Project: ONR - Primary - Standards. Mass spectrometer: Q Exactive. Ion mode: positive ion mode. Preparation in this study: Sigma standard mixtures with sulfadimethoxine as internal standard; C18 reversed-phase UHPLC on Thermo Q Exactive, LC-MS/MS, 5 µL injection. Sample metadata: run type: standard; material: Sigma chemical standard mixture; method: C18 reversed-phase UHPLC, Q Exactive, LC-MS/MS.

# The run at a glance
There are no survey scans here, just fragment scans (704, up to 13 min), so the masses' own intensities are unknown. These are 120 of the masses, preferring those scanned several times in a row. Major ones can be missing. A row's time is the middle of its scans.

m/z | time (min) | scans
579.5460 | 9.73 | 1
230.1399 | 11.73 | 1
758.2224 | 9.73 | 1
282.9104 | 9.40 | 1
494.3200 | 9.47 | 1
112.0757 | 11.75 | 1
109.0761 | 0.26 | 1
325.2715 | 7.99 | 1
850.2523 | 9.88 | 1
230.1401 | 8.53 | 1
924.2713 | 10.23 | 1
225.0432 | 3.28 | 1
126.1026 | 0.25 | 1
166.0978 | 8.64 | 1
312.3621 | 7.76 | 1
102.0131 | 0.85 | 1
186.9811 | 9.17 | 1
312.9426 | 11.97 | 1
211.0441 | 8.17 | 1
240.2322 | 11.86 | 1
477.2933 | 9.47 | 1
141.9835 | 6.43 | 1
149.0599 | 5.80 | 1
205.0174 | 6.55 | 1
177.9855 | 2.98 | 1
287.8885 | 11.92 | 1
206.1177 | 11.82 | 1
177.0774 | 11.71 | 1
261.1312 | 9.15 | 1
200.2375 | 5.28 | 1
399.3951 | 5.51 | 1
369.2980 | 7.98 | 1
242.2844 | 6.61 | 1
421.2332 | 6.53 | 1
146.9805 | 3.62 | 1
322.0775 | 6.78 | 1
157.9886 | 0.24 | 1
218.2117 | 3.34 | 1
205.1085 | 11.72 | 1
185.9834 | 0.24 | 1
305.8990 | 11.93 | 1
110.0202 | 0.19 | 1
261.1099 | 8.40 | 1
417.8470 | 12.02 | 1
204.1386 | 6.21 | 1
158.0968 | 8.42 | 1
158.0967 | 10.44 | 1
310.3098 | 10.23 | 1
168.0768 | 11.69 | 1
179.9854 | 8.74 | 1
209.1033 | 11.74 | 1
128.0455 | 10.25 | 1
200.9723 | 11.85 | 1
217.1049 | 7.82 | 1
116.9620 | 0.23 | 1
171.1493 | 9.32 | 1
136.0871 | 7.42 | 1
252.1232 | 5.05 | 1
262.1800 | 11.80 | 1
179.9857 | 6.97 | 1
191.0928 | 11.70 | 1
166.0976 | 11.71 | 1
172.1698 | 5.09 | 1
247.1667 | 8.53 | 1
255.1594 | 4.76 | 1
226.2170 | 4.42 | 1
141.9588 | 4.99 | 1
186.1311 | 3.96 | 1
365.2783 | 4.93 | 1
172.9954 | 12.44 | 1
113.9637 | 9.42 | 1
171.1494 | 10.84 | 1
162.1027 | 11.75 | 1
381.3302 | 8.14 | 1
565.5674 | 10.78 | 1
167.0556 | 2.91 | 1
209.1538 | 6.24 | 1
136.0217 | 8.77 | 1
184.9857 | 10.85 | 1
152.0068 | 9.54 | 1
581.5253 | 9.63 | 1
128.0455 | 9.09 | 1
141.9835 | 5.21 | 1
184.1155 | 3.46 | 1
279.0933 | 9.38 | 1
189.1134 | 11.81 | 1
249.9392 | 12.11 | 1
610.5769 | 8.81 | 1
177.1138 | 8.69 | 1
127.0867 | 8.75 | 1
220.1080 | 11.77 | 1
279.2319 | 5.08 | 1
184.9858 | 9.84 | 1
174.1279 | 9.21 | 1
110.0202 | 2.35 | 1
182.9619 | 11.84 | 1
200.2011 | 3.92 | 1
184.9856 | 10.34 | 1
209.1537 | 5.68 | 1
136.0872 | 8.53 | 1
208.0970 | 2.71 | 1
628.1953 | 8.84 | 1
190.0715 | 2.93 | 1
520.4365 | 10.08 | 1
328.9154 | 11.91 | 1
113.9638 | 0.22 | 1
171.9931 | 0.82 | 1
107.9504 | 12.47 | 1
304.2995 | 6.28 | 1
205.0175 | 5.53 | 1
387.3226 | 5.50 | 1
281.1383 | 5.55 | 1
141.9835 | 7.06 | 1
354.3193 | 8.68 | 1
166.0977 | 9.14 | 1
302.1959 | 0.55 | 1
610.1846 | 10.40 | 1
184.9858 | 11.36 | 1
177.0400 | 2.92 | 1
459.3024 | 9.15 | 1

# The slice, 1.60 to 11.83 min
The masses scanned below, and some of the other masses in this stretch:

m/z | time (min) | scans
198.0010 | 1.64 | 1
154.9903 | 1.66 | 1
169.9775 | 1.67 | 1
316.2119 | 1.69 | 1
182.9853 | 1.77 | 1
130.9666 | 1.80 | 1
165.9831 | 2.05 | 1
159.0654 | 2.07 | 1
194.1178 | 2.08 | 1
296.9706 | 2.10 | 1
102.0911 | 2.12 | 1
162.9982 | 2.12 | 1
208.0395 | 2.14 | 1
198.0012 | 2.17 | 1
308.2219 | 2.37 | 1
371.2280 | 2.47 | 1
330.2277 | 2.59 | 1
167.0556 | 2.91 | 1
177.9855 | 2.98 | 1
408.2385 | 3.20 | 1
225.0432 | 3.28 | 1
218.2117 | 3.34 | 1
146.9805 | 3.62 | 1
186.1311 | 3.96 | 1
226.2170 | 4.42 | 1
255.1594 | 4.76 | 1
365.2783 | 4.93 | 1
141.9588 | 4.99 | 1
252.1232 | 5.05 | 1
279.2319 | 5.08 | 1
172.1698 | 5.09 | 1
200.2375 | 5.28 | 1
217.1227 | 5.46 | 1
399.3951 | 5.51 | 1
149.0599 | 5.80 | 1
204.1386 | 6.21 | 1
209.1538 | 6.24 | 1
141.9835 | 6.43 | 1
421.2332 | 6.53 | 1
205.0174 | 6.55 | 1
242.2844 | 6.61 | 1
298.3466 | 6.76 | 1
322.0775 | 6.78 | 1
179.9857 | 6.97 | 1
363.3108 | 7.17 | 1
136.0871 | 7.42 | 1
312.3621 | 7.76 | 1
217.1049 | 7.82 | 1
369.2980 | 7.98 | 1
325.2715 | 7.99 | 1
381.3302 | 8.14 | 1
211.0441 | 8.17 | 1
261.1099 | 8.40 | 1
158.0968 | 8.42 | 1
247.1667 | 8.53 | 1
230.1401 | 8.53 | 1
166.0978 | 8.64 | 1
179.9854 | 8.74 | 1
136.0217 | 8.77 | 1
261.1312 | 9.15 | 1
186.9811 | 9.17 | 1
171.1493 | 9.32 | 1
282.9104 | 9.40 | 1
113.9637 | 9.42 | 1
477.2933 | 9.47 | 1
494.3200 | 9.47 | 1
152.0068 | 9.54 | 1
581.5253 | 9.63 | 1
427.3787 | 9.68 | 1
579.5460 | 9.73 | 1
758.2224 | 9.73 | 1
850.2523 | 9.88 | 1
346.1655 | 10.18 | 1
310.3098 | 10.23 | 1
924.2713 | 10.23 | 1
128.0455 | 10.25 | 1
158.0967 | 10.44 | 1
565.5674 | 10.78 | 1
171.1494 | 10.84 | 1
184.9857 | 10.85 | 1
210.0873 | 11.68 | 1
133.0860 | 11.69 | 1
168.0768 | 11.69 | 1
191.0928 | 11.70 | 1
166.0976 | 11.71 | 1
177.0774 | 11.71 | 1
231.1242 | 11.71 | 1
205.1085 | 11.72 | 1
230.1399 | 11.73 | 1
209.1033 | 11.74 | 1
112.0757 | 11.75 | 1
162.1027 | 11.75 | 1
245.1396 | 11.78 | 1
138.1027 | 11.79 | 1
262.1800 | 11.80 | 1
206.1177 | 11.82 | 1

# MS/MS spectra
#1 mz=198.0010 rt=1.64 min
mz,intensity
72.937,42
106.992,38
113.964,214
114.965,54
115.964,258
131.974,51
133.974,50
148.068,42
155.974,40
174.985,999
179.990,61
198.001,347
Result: Likely inorganic or metal-containing ion.

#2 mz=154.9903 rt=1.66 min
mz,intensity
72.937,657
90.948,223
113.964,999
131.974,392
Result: Likely inorganic or metal-containing ion.

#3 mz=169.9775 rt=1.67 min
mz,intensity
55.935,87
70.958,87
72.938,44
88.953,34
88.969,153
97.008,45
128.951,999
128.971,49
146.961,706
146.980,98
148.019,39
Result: Likely inorganic or metal-containing ion.

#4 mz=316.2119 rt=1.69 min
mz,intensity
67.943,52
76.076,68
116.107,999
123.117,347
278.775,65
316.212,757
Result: Ion formula probably C16H30NO5+.
Ranked candidates for C16H29NO5 [M+H]+:
0.13 CCCON1C(C)(C)CC(OC(=O)CCC(=O)O)CC1(C)C
0.87 none of these
Peak assignments:
76.076 C3H10NO+
116.107 C6H14NO+
123.117 C9H15+
316.212 precursor

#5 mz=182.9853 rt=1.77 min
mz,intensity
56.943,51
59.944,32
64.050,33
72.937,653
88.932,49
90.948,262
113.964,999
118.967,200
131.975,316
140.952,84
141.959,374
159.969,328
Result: Likely inorganic or metal-containing ion.

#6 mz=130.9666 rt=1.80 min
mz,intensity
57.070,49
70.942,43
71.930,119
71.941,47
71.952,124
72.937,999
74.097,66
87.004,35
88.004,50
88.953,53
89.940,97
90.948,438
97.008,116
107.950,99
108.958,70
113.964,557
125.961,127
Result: Likely inorganic or metal-containing ion.

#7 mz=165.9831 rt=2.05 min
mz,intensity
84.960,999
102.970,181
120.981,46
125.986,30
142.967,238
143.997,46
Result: Likely inorganic or metal-containing ion.

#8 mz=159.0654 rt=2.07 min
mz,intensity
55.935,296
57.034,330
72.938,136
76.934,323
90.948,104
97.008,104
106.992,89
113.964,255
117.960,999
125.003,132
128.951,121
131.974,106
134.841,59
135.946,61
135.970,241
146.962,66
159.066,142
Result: Ion formula probably C7H11O4+. This scan alone may not settle the call. Some main peaks are unassigned, so the spectrum may be mixed.

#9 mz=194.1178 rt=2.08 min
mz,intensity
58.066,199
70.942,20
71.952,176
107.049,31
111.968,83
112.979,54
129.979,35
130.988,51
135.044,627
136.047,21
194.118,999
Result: C11H16NO2+; most likely C11H16NO2 as [M]+. No structure assigned.
Ranked candidates for C11H16NO2 [M]+:
0.48 (4-carboxyphenyl)methyl-trimethylazanium, C[N+](C)(C)Cc1ccc(C(=O)O)cc1
0.03 (3-carboxyphenyl)methyl-trimethylazanium, C[N+](C)(C)Cc1cccc(C(=O)O)c1
0.49 none of these
Peak assignments:
58.066 C3H8N+
107.049 C7H7O+ loss of C4H9NO
135.044 C8H7O2+ loss of C3H9N
194.118 precursor

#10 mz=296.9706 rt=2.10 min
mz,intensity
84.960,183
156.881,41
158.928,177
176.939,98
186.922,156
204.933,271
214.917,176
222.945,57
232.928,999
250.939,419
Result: Likely inorganic or metal-containing ion.

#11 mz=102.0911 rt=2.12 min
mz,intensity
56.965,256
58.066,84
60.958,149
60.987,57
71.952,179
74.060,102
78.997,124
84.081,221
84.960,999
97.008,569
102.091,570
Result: The ion is C5H12NO+. Some main peaks are unassigned, so the spectrum may be mixed.

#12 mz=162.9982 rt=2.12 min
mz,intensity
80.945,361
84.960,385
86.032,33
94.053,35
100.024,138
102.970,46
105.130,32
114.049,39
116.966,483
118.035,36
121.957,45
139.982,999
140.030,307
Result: Likely inorganic or metal-containing ion.

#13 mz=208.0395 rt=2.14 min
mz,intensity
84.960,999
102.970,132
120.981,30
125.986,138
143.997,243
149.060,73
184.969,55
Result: Likely inorganic or metal-containing ion.

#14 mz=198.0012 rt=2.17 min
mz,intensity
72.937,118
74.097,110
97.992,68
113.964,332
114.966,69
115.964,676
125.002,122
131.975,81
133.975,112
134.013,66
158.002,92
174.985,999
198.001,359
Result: Likely inorganic or metal-containing ion.

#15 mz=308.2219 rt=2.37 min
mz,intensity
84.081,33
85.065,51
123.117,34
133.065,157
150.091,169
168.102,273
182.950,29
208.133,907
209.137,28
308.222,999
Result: Likely CC1(C)CC(O)CC(C)(C)N1CC(O)COc1ccccc1 (C18H29NO3, [M+H]+).
Ranked candidates for C18H29NO3 [M+H]+:
0.73 CC1(C)CC(O)CC(C)(C)N1CC(O)COc1ccccc1
0.27 none of these
Peak assignments:
85.065 C5H9O+
133.065 C9H9O+
150.091 C9H12NO+
168.102 C9H14NO2+
208.133 C12H18NO2+
308.222 precursor

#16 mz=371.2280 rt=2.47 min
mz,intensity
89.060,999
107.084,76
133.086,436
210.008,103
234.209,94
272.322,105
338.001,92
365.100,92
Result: Ion formula probably C16H35O9+.
Peak assignments:
89.060 C4H9O2+
133.086 C6H13O3+

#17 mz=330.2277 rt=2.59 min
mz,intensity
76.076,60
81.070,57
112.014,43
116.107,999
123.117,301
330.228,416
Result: C17H32NO5+; most likely C17H31NO5 as [M+H]+. No structure assigned. Likely class: Fatty Acyls.
Ranked candidates for C17H31NO5 [M+H]+:
0.09 COCCN1C(C)(C)CC(OC(=O)CCCC(=O)O)CC1(C)C (in silico)
0.06 COCCN1C(C)(C)CC(OC(=O)CCC(=O)OC)CC1(C)C (in silico)
0.85 none of these
Peak assignments:
76.076 C3H10NO+
81.070 C6H9+
116.107 C6H14NO+
123.117 C9H15+
330.228 precursor

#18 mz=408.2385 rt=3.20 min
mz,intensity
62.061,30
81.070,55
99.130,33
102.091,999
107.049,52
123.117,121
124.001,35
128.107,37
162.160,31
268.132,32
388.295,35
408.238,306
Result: Tentative formulas, best first: C22H34NO6+ 0.74. If C22H34NO6+: peaks explained: 123.117 C9H15+, 107.049 C7H7O+, 81.070 C6H9+.

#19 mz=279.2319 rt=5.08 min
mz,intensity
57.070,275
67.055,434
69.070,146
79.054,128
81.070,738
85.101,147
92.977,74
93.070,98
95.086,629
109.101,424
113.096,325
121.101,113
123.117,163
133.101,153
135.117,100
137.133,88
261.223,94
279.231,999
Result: The ion is C18H31O2+. Likely class: Fatty Acyls.
Peak assignments:
57.070 C4H9+
67.055 C5H7+
69.070 C5H9+
79.054 C6H7+
81.070 C6H9+
85.101 C6H13+
93.070 C7H9+
95.086 C7H11+
109.101 C8H13+
113.096 C7H13O+
121.101 C9H13+
123.117 C9H15+
133.101 C10H13+
135.117 C10H15+
137.133 C10H17+
261.223 C18H29O+ loss of H2O
279.231 precursor

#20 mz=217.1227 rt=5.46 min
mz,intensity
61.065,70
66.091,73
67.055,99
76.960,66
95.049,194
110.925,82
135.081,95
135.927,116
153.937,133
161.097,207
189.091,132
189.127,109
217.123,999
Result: The ion is C14H17O2+.
Peak assignments:
61.065 C3H9O+
67.055 C5H7+
95.049 C6H7O+
135.081 C9H11O+ loss of C5H6O
161.097 C11H13O+ loss of C3H4O
189.091 C12H13O2+ loss of C2H4
189.127 C13H17O+ loss of CO
217.123 precursor

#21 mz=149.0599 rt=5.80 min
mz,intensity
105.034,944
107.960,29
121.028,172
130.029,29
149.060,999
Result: The ion is C9H9O2+.
Ranked candidates:
0.22 2-Hydroxyethyl benzoate, O=C(OCCO)c1ccccc1 as [M+H-H2O]+
0.05 Vinyl benzoate, C=COC(=O)c1ccccc1 as [M+H]+
0.04 Cinnamic acid, O=C(O)C=Cc1ccccc1 as [M+H]+
0.69 none of these
Peak assignments:
105.034 C7H5O+ loss of C2H4O
121.028 C7H5O2+ loss of C2H4
149.060 precursor

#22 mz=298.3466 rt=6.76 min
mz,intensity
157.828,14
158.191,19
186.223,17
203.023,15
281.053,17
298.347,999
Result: The ion is C20H44N+.

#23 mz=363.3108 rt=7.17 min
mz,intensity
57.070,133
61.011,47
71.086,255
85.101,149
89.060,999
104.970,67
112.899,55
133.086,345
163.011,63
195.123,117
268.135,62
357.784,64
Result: C20H42O5, [M+H]+: 3,6,9,12-Tetraoxatetracosan-1-ol or an isomer (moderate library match). CCCCCCCCCCCCOCCOCCOCCOCCO The spectrum does not place double bonds or branches.
Peak assignments:
57.070 C4H9+
71.086 C5H11+
85.101 C6H13+
195.123 C8H19O5+

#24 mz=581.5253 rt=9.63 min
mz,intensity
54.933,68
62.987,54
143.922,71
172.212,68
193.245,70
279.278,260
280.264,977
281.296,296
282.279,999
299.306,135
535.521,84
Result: Ion formula probably C35H69N2O4+.
Peak assignments:
280.264 C18H34NO+
281.296 C18H37N2+
282.279 C18H36NO+
299.306 C18H39N2O+
535.521 C34H67N2O2+ loss of CH2O2

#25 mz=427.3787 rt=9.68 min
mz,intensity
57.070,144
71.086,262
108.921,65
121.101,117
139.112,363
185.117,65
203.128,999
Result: C26H51O4+; most likely C26H50O4 as [M+H]+. No structure assigned. Likely class: Fatty Acyls.
Peak assignments:
57.070 C4H9+
71.086 C5H11+
121.101 C9H13+
139.112 C9H15O+
185.117 C10H17O3+
203.128 C10H19O4+

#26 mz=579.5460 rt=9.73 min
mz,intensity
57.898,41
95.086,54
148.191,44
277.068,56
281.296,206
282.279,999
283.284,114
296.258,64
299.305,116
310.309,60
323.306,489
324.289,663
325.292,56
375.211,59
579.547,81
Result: C36H71N2O3+; most likely C36H70N2O3 as [M+H]+. No structure assigned. Likely class: Fatty Acyls.
Ranked candidates for C36H70N2O3 [M+H]+:
0.22 CCCCCCCCCCCCCCCC(=O)NCCN(C(C)=O)C(=O)CCCCCCCCCCCCCCC (in silico)
0.78 none of these
Peak assignments:
95.086 C7H11+
281.296 C18H37N2+
282.279 C18H36NO+
296.258 C18H34NO2+
299.305 C18H39N2O+
323.306 C20H39N2O+
324.289 C20H38NO2+
579.547 precursor

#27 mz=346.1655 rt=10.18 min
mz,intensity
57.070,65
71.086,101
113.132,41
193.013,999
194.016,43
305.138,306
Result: Formula only (level 4): ion C19H24NO5+; adduct uncertain.
Peak assignments:
57.070 C4H9+
71.086 C5H11+
113.132 C8H17+
193.013 C9H5O5+
305.138 C17H21O5+ loss of C2H3N

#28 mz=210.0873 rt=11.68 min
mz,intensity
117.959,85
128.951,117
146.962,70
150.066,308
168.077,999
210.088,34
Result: C9H12N3O3+; most likely C9H11N3O3 as [M+H]+. No structure assigned.
Peak assignments:
150.066 C7H8N3O+ loss of C2H4O2
168.077 C7H10N3O2+ loss of C2H2O
210.088 precursor

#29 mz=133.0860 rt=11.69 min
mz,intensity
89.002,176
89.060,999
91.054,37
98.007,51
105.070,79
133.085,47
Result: The ion is C6H13O3+. May be an in-source fragment.
Peak assignments:
89.060 C4H9O2+ loss of C2H4O
133.085 precursor

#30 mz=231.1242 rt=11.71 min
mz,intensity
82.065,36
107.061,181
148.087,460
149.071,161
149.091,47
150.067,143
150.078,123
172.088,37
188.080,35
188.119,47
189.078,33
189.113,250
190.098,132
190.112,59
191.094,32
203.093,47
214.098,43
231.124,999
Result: C12H15N4O+; most likely C12H14N4O as [M+H]+. No structure assigned.
Peak assignments:
82.065 C5H8N+
107.061 C6H7N2+
148.087 C8H10N3+ loss of C4H5NO
149.071 C8H9N2O+ loss of C4H6N2
150.067 C7H8N3O+ loss of C5H7N
150.078 C8H10N2O+•
172.088 C10H10N3+ loss of C2H5NO
188.119 C11H14N3+ loss of HNCO
189.078 C9H9N4O+ loss of C3H6
189.113 C10H13N4+ loss of C2H2O
190.098 C10H12N3O+ loss of C2H3N
191.094 C9H11N4O+ loss of C3H4
203.093 C10H11N4O+ loss of C2H4
214.098 C12H12N3O+ loss of NH3
231.124 precursor

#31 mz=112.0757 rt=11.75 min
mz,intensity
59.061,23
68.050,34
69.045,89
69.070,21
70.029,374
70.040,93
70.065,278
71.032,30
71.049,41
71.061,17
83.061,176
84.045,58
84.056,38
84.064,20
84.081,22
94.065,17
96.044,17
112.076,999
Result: C6H10NO+; most likely C6H9NO as [M+H]+. No structure assigned.
Ranked candidates for C6H9NO [M+H]+:
0.08 N-Vinyl-2-pyrrolidone, C=CN1CCCC1=O
0.05 2-methyl-3,5-dihydro-2H-pyridin-4-one, CC1CC(=O)CC=N1
0.04 Cc1nc(C)c(C)o1
0.03 4-[(E)-prop-1-enyl]azetidin-2-one, CC=CC1CC(=O)N1
0.80 none of these
Peak assignments:
68.050 C4H6N+ loss of C2H4O
69.070 C5H9+ loss of HNCO
70.029 C3H4NO+ loss of C3H6
70.065 C4H8N+ loss of C2H2O
71.049 C4H7O+ loss of C2H3N
84.045 C4H6NO+ loss of C2H4
84.081 C5H10N+ loss of CO
94.065 C6H8N+ loss of H2O
96.044 C5H6NO+ loss of CH4
112.076 precursor

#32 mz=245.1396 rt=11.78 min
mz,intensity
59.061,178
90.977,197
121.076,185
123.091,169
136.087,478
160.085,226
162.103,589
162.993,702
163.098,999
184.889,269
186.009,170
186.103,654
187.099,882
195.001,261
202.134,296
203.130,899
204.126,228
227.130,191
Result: Ion formula probably C13H17N4O+. This scan alone may not settle the call.
Peak assignments:
59.061 C2H7N2+
121.076 C7H9N2+
123.091 C7H11N2+
136.087 C7H10N3+
162.103 C9H12N3+ loss of C4H5NO
163.098 C8H11N4+ loss of C5H6O
186.103 C11H12N3+ loss of C2H5NO
187.099 C10H11N4+ loss of C3H6O
202.134 C12H16N3+ loss of HNCO
203.130 C11H15N4+ loss of C2H2O
204.126 C12H16N2O+•
227.130 C13H15N4+ loss of H2O

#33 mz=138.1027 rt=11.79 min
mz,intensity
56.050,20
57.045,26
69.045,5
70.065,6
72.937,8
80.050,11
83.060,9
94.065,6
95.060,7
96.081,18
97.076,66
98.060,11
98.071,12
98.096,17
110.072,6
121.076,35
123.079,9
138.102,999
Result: The ion is C7H12N3+.
Peak assignments:
56.050 C3H6N+ loss of C4H6N2
57.045 C2H5N2+ loss of C5H7N
69.045 C3H5N2+ loss of C4H7N
70.065 C4H8N+ loss of C3H4N2
80.050 C5H6N+ loss of C2H6N2
83.060 C4H7N2+ loss of C3H5N
94.065 C6H8N+ loss of CH4N2
95.060 C5H7N2+ loss of C2H5N
96.081 C6H10N+ loss of CH2N2
97.076 C5H9N2+ loss of C2H3N
98.071 C4H8N3+ loss of C3H4
98.096 C6H12N+ loss of CN2
110.072 C5H8N3+ loss of C2H4
121.076 C7H9N2+ loss of NH3
138.102 precursor

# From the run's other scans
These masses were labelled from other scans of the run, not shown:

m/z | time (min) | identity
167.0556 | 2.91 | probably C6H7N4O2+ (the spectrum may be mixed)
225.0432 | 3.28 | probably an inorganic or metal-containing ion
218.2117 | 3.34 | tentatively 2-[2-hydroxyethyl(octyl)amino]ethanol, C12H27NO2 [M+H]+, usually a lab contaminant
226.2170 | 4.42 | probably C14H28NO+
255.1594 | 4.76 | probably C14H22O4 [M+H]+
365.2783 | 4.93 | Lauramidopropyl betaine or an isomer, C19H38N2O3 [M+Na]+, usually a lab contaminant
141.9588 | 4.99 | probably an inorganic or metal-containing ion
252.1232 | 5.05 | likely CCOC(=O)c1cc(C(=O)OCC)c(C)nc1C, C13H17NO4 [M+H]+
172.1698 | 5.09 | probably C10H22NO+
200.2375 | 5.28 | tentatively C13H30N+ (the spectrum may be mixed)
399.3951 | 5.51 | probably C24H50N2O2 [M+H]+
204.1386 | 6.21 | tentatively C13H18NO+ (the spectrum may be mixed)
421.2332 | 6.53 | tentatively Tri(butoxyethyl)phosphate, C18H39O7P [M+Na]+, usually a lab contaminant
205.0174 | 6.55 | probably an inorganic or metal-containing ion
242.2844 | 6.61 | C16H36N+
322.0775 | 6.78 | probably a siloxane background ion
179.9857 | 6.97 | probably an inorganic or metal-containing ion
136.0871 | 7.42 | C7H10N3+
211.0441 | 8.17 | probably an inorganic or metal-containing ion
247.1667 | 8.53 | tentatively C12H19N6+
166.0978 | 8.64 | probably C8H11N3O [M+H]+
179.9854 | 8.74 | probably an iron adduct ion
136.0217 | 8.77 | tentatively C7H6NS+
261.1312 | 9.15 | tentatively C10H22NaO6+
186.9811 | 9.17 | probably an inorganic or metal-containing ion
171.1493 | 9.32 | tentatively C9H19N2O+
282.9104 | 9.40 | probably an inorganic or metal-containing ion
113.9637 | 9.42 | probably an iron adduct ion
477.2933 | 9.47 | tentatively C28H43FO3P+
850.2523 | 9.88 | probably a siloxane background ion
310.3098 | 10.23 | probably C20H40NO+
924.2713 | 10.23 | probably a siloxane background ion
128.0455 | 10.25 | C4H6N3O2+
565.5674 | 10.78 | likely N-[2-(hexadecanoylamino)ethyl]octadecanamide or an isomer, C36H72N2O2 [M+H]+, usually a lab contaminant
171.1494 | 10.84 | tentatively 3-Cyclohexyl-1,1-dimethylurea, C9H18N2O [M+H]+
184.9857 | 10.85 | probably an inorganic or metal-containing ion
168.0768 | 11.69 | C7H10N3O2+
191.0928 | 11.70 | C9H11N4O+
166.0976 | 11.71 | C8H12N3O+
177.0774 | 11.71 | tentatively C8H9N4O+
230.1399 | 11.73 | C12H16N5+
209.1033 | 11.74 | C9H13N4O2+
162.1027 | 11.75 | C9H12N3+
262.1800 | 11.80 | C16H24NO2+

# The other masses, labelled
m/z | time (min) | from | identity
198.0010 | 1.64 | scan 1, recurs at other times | probably an inorganic or metal-containing ion (perhaps background, or a peak's tail)
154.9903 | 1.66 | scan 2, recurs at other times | probably an inorganic or metal-containing ion (perhaps background, or a peak's tail)
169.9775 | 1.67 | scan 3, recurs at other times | probably an inorganic or metal-containing ion (perhaps background, or a peak's tail)
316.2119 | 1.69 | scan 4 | tentatively C16H30NO5+
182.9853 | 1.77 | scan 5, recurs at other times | probably an inorganic or metal-containing ion (perhaps background, or a peak's tail)
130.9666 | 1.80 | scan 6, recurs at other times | probably an inorganic or metal-containing ion (perhaps background, or a peak's tail)
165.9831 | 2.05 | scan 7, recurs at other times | probably an inorganic or metal-containing ion (perhaps background, or a peak's tail)
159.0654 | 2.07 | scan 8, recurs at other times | tentatively C7H11O4+ (the spectrum may be mixed) (perhaps background, or a peak's tail)
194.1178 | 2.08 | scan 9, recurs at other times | probably C11H16NO2 [M]+ (perhaps background, or a peak's tail)
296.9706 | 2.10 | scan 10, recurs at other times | probably an inorganic or metal-containing ion (perhaps background, or a peak's tail)
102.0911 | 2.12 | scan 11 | probably C5H12NO+ (the spectrum may be mixed)
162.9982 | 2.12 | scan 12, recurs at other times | probably an inorganic or metal-containing ion (perhaps background, or a peak's tail)
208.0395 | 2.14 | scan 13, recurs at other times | probably an inorganic or metal-containing ion (perhaps background, or a peak's tail)
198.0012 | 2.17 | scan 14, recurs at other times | probably an inorganic or metal-containing ion (perhaps background, or a peak's tail)
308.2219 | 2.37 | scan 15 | likely CC1(C)CC(O)CC(C)(C)N1CC(O)COc1ccccc1, C18H29NO3 [M+H]+
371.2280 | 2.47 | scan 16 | tentatively C16H35O9+
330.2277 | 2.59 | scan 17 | probably C17H31NO5 [M+H]+
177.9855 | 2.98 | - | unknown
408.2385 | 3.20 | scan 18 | unknown
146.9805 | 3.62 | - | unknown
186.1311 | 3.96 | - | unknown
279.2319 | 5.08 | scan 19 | C18H31O2+
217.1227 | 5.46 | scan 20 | C14H17O2+
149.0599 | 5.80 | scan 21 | C9H9O2+
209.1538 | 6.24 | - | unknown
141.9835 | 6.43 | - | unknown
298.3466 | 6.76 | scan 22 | probably C20H44N+
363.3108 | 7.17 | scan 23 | tentatively 3,6,9,12-Tetraoxatetracosan-1-ol or an isomer, C20H42O5 [M+H]+, usually a lab contaminant
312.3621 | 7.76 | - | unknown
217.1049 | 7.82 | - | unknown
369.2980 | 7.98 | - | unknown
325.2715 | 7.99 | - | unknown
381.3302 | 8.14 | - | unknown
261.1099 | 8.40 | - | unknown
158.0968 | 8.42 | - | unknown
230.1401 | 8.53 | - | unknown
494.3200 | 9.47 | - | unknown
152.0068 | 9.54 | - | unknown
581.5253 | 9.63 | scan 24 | tentatively C35H69N2O4+
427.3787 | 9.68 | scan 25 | probably C26H50O4 [M+H]+
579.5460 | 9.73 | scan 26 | probably C36H70N2O3 [M+H]+
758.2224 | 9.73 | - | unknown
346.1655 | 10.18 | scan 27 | C19H24NO5+
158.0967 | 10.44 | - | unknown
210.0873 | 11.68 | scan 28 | probably C9H11N3O3 [M+H]+
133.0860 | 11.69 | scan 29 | C6H13O3+
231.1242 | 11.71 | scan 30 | probably C12H14N4O [M+H]+
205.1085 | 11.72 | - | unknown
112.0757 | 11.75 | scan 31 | probably C6H9NO [M+H]+
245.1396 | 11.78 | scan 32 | tentatively C13H17N4O+
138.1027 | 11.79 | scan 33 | C7H12N3+
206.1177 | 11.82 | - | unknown